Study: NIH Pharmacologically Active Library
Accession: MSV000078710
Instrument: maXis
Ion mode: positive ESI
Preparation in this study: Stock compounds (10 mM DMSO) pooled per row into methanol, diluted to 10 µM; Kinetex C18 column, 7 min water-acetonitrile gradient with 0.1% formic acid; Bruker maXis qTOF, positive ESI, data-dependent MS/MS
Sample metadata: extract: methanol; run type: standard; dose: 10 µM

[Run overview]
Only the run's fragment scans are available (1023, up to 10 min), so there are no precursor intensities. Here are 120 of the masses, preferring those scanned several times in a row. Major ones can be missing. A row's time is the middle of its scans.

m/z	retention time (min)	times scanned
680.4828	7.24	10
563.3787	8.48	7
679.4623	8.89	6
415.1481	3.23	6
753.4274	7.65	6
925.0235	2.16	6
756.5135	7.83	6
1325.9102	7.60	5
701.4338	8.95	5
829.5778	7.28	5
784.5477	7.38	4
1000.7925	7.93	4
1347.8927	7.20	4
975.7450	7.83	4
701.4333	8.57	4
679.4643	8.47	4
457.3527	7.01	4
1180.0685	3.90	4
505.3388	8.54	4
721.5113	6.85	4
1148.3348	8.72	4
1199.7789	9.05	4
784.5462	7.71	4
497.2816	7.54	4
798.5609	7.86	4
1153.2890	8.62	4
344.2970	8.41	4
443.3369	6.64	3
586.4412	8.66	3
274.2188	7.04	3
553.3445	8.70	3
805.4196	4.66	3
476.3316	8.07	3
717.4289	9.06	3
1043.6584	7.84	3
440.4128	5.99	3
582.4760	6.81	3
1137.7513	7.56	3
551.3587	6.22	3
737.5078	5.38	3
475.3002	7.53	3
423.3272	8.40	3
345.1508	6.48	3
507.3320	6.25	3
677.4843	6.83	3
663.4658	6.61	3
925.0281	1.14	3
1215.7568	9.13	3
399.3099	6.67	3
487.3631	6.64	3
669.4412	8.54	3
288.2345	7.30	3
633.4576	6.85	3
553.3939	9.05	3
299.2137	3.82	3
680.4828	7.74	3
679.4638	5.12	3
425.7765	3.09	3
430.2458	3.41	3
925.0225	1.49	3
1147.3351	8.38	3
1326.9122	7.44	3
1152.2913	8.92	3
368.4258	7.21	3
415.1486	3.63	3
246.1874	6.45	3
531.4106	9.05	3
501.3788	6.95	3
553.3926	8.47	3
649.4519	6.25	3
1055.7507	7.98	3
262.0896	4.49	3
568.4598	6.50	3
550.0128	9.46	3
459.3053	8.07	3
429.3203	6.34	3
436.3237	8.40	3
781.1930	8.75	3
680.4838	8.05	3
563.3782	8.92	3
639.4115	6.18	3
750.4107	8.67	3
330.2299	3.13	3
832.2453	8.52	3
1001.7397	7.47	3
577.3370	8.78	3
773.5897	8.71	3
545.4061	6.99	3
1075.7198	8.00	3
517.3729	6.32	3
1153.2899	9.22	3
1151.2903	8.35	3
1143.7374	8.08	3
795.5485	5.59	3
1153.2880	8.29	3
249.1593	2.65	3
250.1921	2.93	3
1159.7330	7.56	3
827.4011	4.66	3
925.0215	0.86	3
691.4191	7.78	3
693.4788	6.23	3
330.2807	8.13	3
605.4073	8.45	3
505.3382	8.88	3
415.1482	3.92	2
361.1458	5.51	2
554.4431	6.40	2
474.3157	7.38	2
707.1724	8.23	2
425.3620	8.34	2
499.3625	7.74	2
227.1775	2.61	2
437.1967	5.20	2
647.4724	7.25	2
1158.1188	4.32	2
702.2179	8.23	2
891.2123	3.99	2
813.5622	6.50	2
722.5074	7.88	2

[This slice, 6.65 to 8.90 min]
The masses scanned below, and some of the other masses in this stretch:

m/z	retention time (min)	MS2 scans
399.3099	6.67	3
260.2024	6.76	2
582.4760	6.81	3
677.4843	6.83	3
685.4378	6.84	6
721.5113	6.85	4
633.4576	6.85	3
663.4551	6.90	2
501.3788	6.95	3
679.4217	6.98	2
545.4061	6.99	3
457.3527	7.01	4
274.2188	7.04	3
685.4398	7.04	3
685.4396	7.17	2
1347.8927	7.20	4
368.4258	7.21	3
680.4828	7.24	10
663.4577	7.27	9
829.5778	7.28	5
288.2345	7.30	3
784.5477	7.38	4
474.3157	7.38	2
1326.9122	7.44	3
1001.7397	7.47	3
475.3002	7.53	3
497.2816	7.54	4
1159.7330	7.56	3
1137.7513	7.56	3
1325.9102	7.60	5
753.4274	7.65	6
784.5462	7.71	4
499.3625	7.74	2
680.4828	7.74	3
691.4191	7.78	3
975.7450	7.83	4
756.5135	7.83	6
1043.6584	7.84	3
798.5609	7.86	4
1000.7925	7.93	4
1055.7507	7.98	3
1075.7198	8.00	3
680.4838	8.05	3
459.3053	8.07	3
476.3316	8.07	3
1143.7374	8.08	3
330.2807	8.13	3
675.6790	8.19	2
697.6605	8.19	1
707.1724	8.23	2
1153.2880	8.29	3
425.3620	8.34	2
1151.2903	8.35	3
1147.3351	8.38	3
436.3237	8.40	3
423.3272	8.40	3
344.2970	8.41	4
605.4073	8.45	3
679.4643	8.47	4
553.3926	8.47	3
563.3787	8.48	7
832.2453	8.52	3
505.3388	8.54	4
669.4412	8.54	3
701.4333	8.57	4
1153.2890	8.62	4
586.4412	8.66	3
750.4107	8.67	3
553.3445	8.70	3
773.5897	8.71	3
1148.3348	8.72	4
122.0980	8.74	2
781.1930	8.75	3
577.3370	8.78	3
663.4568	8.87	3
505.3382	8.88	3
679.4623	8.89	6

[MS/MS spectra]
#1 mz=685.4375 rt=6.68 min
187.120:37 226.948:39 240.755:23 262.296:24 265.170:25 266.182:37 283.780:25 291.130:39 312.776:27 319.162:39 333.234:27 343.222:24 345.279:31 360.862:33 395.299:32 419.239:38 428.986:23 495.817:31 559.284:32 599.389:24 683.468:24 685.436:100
The ion is C42H63NaO4P+. Another ion of the same compound would help confirm this.

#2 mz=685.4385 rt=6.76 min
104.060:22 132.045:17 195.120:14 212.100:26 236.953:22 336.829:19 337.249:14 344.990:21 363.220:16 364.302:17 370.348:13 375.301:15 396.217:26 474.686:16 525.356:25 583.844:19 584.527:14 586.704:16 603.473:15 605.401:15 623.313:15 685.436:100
The ion is C42H63NaO4P+. Another ion of the same compound would help confirm this.

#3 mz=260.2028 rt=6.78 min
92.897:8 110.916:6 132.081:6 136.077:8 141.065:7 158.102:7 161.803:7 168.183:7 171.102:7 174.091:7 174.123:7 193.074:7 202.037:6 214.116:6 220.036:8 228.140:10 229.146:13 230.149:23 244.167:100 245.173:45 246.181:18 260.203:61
Tentative composition C17H26NO+. A better scan would help confirm this. (p = 0.70).
Peak formulas, by exact mass:
132.081 = C9H10N+
174.091 = C11H12NO+
244.167 = C16H22NO+
260.203 = C17H26NO+ precursor

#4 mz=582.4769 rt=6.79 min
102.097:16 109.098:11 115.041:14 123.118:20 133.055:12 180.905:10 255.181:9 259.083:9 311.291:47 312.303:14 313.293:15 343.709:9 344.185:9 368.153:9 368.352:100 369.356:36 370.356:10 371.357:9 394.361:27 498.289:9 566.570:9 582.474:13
Tentative composition C34H64NO6+. A better scan would help confirm this. (p = 0.81).
Peak formulas, by exact mass:
123.118 = C9H15+
311.291 = C20H39O2+
368.352 = C23H46NO2+
582.474 = C34H64NO6+ precursor

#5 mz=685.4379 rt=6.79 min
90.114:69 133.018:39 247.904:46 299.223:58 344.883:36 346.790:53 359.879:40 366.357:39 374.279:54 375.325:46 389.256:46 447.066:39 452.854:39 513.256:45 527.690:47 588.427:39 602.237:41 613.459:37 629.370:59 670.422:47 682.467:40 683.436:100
The ion is C42H63NaO4P+. Another ion of the same compound would help confirm this.

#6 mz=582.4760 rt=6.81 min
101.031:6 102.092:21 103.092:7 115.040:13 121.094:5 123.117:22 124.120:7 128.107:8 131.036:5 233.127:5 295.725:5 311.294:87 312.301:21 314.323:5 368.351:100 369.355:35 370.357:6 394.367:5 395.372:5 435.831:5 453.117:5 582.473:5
Tentative composition C34H64NO6+. A better scan would help confirm this. (p = 0.86).
Peak formulas, by exact mass:
102.092 = C5H12NO+
115.040 = C5H7O3+
123.117 = C9H15+
128.107 = C7H14NO+
311.294 = C20H39O2+
368.351 = C23H46NO2+
394.367 = C25H48NO2+
582.473 = C34H64NO6+ precursor

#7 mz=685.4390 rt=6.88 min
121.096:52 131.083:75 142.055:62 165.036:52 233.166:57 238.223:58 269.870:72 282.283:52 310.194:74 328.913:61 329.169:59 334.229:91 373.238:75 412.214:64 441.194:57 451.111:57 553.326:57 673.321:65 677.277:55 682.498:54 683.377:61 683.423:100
The ion is C42H63NaO4P+. Another ion of the same compound would help confirm this.

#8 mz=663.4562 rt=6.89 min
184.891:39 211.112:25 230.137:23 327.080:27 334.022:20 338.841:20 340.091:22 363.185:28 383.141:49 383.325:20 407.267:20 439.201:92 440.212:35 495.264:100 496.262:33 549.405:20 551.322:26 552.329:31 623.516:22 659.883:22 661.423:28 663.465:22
Likely Tris(2,4-di-tert-butylphenyl)phosphate, CC(C)(C)c1ccc(OP(=O)(Oc2ccc(C(C)(C)C)cc2C(C)(C)C)Oc2ccc(C(C)(C)C)cc2C(C)(C)C)c(C(C)(C)C)c1 (C42H63O4P, [M+H]+). (p = 0.76). Class: Organic phosphoric acids and derivatives. A better scan would help confirm this.
Possible structures for C42H63O4P [M+H]+ (probability):
Tris(2,4-di-tert-butylphenyl)phosphate, CC(C)(C)c1ccc(OP(=O)(Oc2ccc(C(C)(C)C)cc2C(C)(C)C)Oc2ccc(C(C)(C)C)cc2C(C)(C)C)c(C(C)(C)C)c1, p=76%
tris(3,5-ditert-butylphenyl) phosphate, CC(C)(C)c1cc(OP(=O)(Oc2cc(C(C)(C)C)cc(C(C)(C)C)c2)Oc2cc(C(C)(C)C)cc(C(C)(C)C)c2)cc(C(C)(C)C)c1, p=3%
something else, p=21%
Peak formulas, by exact mass:
211.112 = C15H15O+
383.141 = C22H24O4P+
383.325 = C27H43O+
407.267 = C24H40O3P+
439.201 = C26H32O4P+
495.264 = C30H40O4P+
551.322 = C34H48O4P+

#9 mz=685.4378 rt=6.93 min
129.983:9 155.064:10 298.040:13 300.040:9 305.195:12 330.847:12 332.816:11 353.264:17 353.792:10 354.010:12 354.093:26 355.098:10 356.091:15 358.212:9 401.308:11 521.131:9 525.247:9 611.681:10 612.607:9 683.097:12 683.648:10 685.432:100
The ion is C42H63NaO4P+. Another ion of the same compound would help confirm this.

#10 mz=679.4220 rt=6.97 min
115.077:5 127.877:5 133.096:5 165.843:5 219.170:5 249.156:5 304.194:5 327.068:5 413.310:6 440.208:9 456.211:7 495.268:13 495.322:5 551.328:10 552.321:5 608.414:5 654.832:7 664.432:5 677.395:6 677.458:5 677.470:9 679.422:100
Tentative composition C39H60NaO8+. Another ion of the same compound would help confirm this.

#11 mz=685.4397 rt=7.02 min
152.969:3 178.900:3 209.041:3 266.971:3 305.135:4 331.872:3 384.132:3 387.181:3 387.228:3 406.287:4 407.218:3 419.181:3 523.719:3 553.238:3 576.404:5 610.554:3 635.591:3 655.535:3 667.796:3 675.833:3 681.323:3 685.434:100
The ion is C42H63NaO4P+. Another ion of the same compound would help confirm this.

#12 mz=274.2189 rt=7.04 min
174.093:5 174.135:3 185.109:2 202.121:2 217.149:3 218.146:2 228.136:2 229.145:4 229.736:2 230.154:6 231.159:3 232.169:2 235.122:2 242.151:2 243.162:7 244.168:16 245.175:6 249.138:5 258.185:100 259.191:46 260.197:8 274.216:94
Likely formula C18H27NO ([M+H]+, ion C18H28NO+). A better scan would help confirm this. (p = 0.81).
Possible structures for C18H27NO [M+H]+ (probability):
5,7-ditert-butyl-2-propan-2-yl-1,3-benzoxazole, CC(C)c1nc2cc(C(C)(C)C)cc(C(C)(C)C)c2o1, p=25%
CC(C)(C)c1cc(C2=NCCC2)cc(C(C)(C)C)c1O (in silico), p=12%
4,7-ditert-butyl-5-propan-2-ylfuro[2,3-c]pyridine, CC(C)c1nc(C(C)(C)C)c2occc2c1C(C)(C)C, p=3%
something else, p=60%
Peak formulas, by exact mass:
230.154 = C15H20NO+
244.168 = C16H22NO+
258.185 = C17H24NO+
274.216 = C18H28NO+ precursor

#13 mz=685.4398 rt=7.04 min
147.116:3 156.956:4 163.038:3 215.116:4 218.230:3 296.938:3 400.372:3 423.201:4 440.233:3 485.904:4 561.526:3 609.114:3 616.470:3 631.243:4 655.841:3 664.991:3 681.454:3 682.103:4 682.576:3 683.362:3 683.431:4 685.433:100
The ion is C42H63NaO4P+. Another ion of the same compound would help confirm this.

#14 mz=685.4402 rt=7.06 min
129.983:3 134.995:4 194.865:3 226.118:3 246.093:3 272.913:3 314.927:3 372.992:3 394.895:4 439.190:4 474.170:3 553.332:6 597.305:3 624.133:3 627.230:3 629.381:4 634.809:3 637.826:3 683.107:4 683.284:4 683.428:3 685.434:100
The ion is C42H63NaO4P+. Another ion of the same compound would help confirm this.

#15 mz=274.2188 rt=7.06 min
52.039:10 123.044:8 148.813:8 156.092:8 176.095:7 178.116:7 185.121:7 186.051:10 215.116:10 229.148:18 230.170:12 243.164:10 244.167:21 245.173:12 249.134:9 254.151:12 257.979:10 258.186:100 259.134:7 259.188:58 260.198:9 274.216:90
The ion is C18H28NO+. A better scan would help confirm this.

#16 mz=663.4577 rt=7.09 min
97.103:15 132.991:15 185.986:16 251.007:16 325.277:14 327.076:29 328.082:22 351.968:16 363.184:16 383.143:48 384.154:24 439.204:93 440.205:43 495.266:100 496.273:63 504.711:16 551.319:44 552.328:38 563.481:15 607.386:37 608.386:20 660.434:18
The ion is C42H64O4P+. (p = 0.92).
Possible structures for C42H63O4P [M+H]+ (probability):
Tris(2,4-di-tert-butylphenyl)phosphate, CC(C)(C)c1ccc(OP(=O)(Oc2ccc(C(C)(C)C)cc2C(C)(C)C)Oc2ccc(C(C)(C)C)cc2C(C)(C)C)c(C(C)(C)C)c1, p=20%
something else, p=80%
Peak formulas, by exact mass:
97.103 = C7H13+
383.143 = C22H24O4P+
439.204 = C26H32O4P+
495.266 = C30H40O4P+
607.386 = C38H56O4P+

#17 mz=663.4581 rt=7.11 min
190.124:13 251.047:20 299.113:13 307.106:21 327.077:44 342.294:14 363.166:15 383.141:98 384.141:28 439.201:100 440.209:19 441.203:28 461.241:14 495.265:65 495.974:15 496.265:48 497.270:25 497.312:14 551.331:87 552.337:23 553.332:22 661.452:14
Tentative composition C42H64O4P+. (p = 0.87).
Possible structures for C42H63O4P [M+H]+ (probability):
Tris(2,4-di-tert-butylphenyl)phosphate, CC(C)(C)c1ccc(OP(=O)(Oc2ccc(C(C)(C)C)cc2C(C)(C)C)Oc2ccc(C(C)(C)C)cc2C(C)(C)C)c(C(C)(C)C)c1, p=43%
something else, p=57%
Peak formulas, by exact mass:
307.106 = C16H20O4P+
383.141 = C22H24O4P+
439.201 = C26H32O4P+
495.265 = C30H40O4P+
497.312 = C31H46O3P+
551.331 = C34H48O4P+

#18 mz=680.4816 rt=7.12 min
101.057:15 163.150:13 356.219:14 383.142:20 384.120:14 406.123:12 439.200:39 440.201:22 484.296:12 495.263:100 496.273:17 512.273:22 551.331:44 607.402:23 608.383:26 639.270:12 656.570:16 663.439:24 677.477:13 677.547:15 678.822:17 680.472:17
Tentative composition C42H67NO4P+. A better scan would help confirm this.

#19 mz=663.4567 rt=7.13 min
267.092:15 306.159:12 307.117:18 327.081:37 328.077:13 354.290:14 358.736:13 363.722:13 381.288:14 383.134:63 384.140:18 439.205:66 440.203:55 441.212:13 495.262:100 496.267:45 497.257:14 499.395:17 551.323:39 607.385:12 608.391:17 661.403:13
The ion is C42H64O4P+.

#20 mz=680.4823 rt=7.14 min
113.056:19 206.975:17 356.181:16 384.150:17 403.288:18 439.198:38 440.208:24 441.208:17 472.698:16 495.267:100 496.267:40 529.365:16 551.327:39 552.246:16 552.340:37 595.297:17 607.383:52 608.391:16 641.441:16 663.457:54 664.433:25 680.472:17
[M+NH4]+ of C42H63O4P; best candidate, uncertain: Tris(2,4-di-tert-butylphenyl)phosphate, CC(C)(C)c1ccc(OP(=O)(Oc2ccc(C(C)(C)C)cc2C(C)(C)C)Oc2ccc(C(C)(C)C)cc2C(C)(C)C)c(C(C)(C)C)c1. (p = 0.52).
Possible structures for C42H63O4P [M+NH4]+ (probability):
Tris(2,4-di-tert-butylphenyl)phosphate, CC(C)(C)c1ccc(OP(=O)(Oc2ccc(C(C)(C)C)cc2C(C)(C)C)Oc2ccc(C(C)(C)C)cc2C(C)(C)C)c(C(C)(C)C)c1, p=52%
something else, p=48%
Peak formulas, by exact mass:
439.198 = C26H32O4P+
495.267 = C30H40O4P+
551.327 = C34H48O4P+
607.383 = C38H56O4P+
608.391 = C37H55NO4P+
663.457 = C42H64O4P+
680.472 = C42H67NO4P+ precursor

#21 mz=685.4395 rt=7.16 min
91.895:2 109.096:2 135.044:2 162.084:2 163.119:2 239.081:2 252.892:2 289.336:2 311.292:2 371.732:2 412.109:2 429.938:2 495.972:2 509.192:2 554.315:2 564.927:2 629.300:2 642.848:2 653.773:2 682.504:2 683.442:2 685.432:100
The ion is C42H63NaO4P+. Another ion of the same compound would help confirm this.

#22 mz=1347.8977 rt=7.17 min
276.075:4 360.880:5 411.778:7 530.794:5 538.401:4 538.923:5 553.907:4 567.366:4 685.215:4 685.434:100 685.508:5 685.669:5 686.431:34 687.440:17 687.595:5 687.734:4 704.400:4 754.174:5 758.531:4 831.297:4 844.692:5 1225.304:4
Appears at about the same time as scan 20, and the two masses fit one molecule, C42H63O4P, as [M+NH4]+ there and [2M+Na]+ here. So this ion is probably C84H126NaO8P2+.

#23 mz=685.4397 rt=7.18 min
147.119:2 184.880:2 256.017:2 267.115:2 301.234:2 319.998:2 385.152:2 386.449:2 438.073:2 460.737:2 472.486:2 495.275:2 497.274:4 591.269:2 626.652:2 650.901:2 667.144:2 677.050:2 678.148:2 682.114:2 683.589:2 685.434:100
The ion is C42H63NaO4P+. Another ion of the same compound would help confirm this.

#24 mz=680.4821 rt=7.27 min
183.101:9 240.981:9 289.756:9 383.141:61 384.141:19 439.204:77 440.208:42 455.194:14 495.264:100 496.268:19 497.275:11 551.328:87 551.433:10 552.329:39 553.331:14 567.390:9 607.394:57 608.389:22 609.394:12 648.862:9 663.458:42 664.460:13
The ion is C42H67NO4P+. (p = 0.94). Class: Organic phosphoric acids and derivatives.
Peak formulas, by exact mass:
383.141 = C22H24O4P+
439.204 = C26H32O4P+
495.264 = C30H40O4P+
497.275 = C30H42O4P+
551.328 = C34H48O4P+
567.390 = C36H56O3P+
607.394 = C38H56O4P+
608.389 = C37H55NO4P+
663.458 = C42H64O4P+

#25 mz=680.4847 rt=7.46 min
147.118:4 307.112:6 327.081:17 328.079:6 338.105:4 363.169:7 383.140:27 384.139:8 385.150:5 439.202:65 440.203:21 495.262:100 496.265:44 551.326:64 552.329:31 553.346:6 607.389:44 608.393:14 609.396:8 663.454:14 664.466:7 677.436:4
The ion is C42H67NO4P+. (p = 0.94). Class: Organic phosphoric acids and derivatives.
Peak formulas, by exact mass:
147.118 = C11H15+
307.112 = C23H15O+
363.169 = C20H28O4P+
383.140 = C22H24O4P+
384.139 = C21H23NO4P+
439.202 = C26H32O4P+
495.262 = C30H40O4P+
551.326 = C34H48O4P+
553.346 = C34H50O4P+
607.389 = C38H56O4P+
663.454 = C42H64O4P+

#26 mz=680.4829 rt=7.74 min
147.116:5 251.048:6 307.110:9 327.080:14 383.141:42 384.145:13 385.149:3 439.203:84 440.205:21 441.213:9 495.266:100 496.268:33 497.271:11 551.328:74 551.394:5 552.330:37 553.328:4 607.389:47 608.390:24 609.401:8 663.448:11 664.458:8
The ion is C42H67NO4P+. (p = 0.94). Class: Organic phosphoric acids and derivatives.
Peak formulas, by exact mass:
147.116 = C11H15+
383.141 = C22H24O4P+
439.203 = C26H32O4P+
441.213 = C26H34O4P+
495.266 = C30H40O4P+
551.328 = C34H48O4P+
607.389 = C38H56O4P+
608.390 = C37H55NO4P+
609.401 = C38H58O4P+
663.448 = C42H64O4P+

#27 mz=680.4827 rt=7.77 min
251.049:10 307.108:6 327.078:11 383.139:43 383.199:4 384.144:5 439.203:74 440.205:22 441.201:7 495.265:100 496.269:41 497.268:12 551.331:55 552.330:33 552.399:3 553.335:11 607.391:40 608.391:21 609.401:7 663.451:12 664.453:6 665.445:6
The ion is C42H67NO4P+. (p = 0.94). Class: Organic phosphoric acids and derivatives.
Peak formulas, by exact mass:
383.139 = C22H24O4P+
439.203 = C26H32O4P+
495.265 = C30H40O4P+
551.331 = C34H48O4P+
607.391 = C38H56O4P+
608.391 = C37H55NO4P+
609.401 = C38H58O4P+
663.451 = C42H64O4P+
664.453 = C41H63NO4P+

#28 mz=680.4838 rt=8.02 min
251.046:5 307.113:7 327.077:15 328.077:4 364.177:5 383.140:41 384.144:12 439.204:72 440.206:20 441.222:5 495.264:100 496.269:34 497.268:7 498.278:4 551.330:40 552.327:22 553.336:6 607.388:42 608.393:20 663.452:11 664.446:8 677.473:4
The ion is C42H67NO4P+. (p = 0.94). Class: Organic phosphoric acids and derivatives.
Peak formulas, by exact mass:
307.113 = C23H15O+
383.140 = C22H24O4P+
439.204 = C26H32O4P+
441.222 = C26H34O4P+
495.264 = C30H40O4P+
551.330 = C34H48O4P+
552.327 = C33H47NO4P+
607.388 = C38H56O4P+
663.452 = C42H64O4P+
664.446 = C41H63NO4P+

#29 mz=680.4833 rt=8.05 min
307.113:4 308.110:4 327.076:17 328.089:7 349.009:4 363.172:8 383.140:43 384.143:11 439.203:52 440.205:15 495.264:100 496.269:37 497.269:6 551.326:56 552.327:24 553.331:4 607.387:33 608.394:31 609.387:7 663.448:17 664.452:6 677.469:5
The ion is C42H67NO4P+. (p = 0.94). Class: Organic phosphoric acids and derivatives.
Peak formulas, by exact mass:
307.113 = C23H15O+
383.140 = C22H24O4P+
439.203 = C26H32O4P+
495.264 = C30H40O4P+
551.326 = C34H48O4P+
607.387 = C38H56O4P+
663.448 = C42H64O4P+

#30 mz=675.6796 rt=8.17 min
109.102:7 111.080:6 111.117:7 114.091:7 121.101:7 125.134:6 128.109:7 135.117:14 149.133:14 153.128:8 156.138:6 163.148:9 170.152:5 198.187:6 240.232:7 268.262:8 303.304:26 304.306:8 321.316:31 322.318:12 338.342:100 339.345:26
The ion is C44H87N2O2+. (p = 0.97).
Peak formulas, by exact mass:
109.102 = C8H13+
111.080 = C7H11O+
111.117 = C8H15+
114.091 = C6H12NO+
121.101 = C9H13+
125.134 = C9H17+
135.117 = C10H15+
149.133 = C11H17+
153.128 = C10H17O+
156.138 = C9H18NO+
163.148 = C12H19+
170.152 = C10H20NO+
198.187 = C12H24NO+
240.232 = C15H30NO+
268.262 = C17H34NO+
303.304 = C22H39+
321.316 = C22H41O+
338.342 = C22H44NO+

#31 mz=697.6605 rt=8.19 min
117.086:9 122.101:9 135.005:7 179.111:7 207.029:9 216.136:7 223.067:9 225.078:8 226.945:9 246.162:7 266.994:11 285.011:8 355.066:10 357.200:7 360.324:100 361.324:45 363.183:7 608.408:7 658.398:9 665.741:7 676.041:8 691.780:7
The ion is C44H86N2NaO2+. Another ion of the same compound would help confirm this. (p = 0.95).
Peak formulas, by exact mass:
361.324 = C23H41N2O+

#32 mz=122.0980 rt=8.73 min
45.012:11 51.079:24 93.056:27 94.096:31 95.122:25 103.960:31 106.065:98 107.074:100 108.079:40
Likely formula C8H11N ([M+H]+, ion C8H12N+). (p = 0.92).
Possible structures for C8H11N [M+H]+ (probability):
N,N-Dimethylaniline, CN(C)c1ccccc1, p=21%
something else, p=79%
Peak formulas, by exact mass:
106.065 = C7H8N+

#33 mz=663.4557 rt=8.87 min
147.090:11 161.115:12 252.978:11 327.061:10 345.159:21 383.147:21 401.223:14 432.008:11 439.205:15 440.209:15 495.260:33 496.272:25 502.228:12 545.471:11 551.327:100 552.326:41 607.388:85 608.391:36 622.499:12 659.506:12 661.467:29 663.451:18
The ion is C42H64O4P+. (p = 0.98).
Possible structures for C42H63O4P [M+H]+ (probability):
Tris(2,4-di-tert-butylphenyl)phosphate, CC(C)(C)c1ccc(OP(=O)(Oc2ccc(C(C)(C)C)cc2C(C)(C)C)Oc2ccc(C(C)(C)C)cc2C(C)(C)C)c(C(C)(C)C)c1, p=43%
tris(2,6-ditert-butylphenyl) phosphate, CC(C)(C)c1cccc(C(C)(C)C)c1OP(=O)(Oc1c(C(C)(C)C)cccc1C(C)(C)C)Oc1c(C(C)(C)C)cccc1C(C)(C)C, p=3%
something else, p=54%
Peak formulas, by exact mass:
401.223 = C24H34O3P+
439.205 = C26H32O4P+
495.260 = C30H40O4P+
545.471 = C39H61O+
551.327 = C34H48O4P+
607.388 = C38H56O4P+
663.451 = C42H64O4P+ precursor

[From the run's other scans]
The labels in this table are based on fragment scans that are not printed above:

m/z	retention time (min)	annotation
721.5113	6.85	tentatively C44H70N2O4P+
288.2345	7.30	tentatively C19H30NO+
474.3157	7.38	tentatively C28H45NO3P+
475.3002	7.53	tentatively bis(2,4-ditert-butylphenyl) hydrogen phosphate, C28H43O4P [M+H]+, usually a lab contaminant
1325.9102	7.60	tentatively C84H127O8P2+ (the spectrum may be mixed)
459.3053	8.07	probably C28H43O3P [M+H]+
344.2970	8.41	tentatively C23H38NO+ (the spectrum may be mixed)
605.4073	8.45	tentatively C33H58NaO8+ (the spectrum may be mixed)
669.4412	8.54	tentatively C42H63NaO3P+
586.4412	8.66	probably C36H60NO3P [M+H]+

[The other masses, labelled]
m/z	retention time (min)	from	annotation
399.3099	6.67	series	probably a PEG-type polymer or detergent, in a series with steps of C2H4O
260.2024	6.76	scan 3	tentatively C17H26NO+
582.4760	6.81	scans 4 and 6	tentatively C34H64NO6+
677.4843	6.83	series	probably a PEG-type polymer or detergent, in a series with steps of C2H4O
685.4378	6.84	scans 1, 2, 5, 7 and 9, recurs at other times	probably C42H63NaO4P+ (perhaps background, or a peak's tail)
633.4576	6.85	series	probably a PEG-type polymer or detergent, in a series with steps of C2H4O
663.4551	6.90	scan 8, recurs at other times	likely Tris(2,4-di-tert-butylphenyl)phosphate, C42H63O4P [M+H]+, usually a lab contaminant (perhaps background, or a peak's tail)
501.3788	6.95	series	probably a PEG-type polymer or detergent, in a series with steps of C2H4O
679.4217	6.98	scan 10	tentatively C39H60NaO8+
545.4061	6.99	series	probably a PEG-type polymer or detergent, in a series with steps of C2H4O
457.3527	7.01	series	probably a PEG-type polymer or detergent, in a series with steps of C2H4O
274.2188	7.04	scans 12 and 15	probably C18H27NO [M+H]+
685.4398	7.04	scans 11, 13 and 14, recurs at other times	probably C42H63NaO4P+ (perhaps background, or a peak's tail)
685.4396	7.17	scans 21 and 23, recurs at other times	probably C42H63NaO4P+ (perhaps background, or a peak's tail)
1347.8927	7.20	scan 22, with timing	probably [2M+Na]+ of the molecule that gives 680.4828 (tentatively Tris(2,4-di-tert-butylphenyl)phosphate), usually a lab contaminant
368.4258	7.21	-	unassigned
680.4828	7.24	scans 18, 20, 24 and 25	tentatively Tris(2,4-di-tert-butylphenyl)phosphate, C42H63O4P [M+NH4]+, usually a lab contaminant
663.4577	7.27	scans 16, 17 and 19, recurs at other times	C42H64O4P+ (perhaps background, or a peak's tail)
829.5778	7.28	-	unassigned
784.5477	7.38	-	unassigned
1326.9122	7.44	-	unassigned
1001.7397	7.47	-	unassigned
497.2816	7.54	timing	probably [M+Na]+ of the molecule that gives 475.3002 (C28H43O4P), usually a lab contaminant
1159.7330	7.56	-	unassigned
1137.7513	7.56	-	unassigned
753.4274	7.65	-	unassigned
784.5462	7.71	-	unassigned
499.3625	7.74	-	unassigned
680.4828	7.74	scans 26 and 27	C42H67NO4P+
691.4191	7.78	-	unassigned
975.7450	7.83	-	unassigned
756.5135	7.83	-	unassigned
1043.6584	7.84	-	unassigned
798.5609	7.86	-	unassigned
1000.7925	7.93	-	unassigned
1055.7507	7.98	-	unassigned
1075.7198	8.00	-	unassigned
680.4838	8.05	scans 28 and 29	C42H67NO4P+
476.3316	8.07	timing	probably [M+NH4]+ of the molecule that gives 459.3053 (C28H43O3P)
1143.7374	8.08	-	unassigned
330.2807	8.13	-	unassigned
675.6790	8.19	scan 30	C44H87N2O2+
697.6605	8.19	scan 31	probably C44H86N2NaO2+
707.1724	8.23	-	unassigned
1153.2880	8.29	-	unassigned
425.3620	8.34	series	probably a PEG-type polymer or detergent, in a series with steps of C2H4O
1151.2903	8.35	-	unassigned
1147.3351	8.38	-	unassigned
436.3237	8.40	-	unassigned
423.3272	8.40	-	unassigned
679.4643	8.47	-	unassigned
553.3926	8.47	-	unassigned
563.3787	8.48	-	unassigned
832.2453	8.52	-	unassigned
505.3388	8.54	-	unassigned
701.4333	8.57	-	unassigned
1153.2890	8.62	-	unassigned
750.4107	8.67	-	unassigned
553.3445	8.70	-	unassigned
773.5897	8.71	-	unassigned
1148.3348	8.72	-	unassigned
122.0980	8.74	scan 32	probably C8H11N [M+H]+
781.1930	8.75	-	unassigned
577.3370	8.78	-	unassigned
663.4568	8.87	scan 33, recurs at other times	C42H64O4P+ (perhaps background, or a peak's tail)
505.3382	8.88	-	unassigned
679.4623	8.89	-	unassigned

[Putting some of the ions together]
- At 7.24 min, 2 masses probably come from one molecule, tentatively Tris(2,4-di-tert-butylphenyl)phosphate (C42H63O4P), usually a lab contaminant: 680.4828 [M+NH4]+ and 1347.8927 [2M+Na]+.
- At 7.53 min, 2 masses probably come from one molecule, tentatively bis(2,4-ditert-butylphenyl) hydrogen phosphate (C28H43O4P), usually a lab contaminant: 475.3002 [M+H]+ and 497.2816 [M+Na]+.
- At 8.07 min, 2 masses probably come from one molecule, C28H43O3P: 459.3053 [M+H]+ and 476.3316 [M+NH4]+.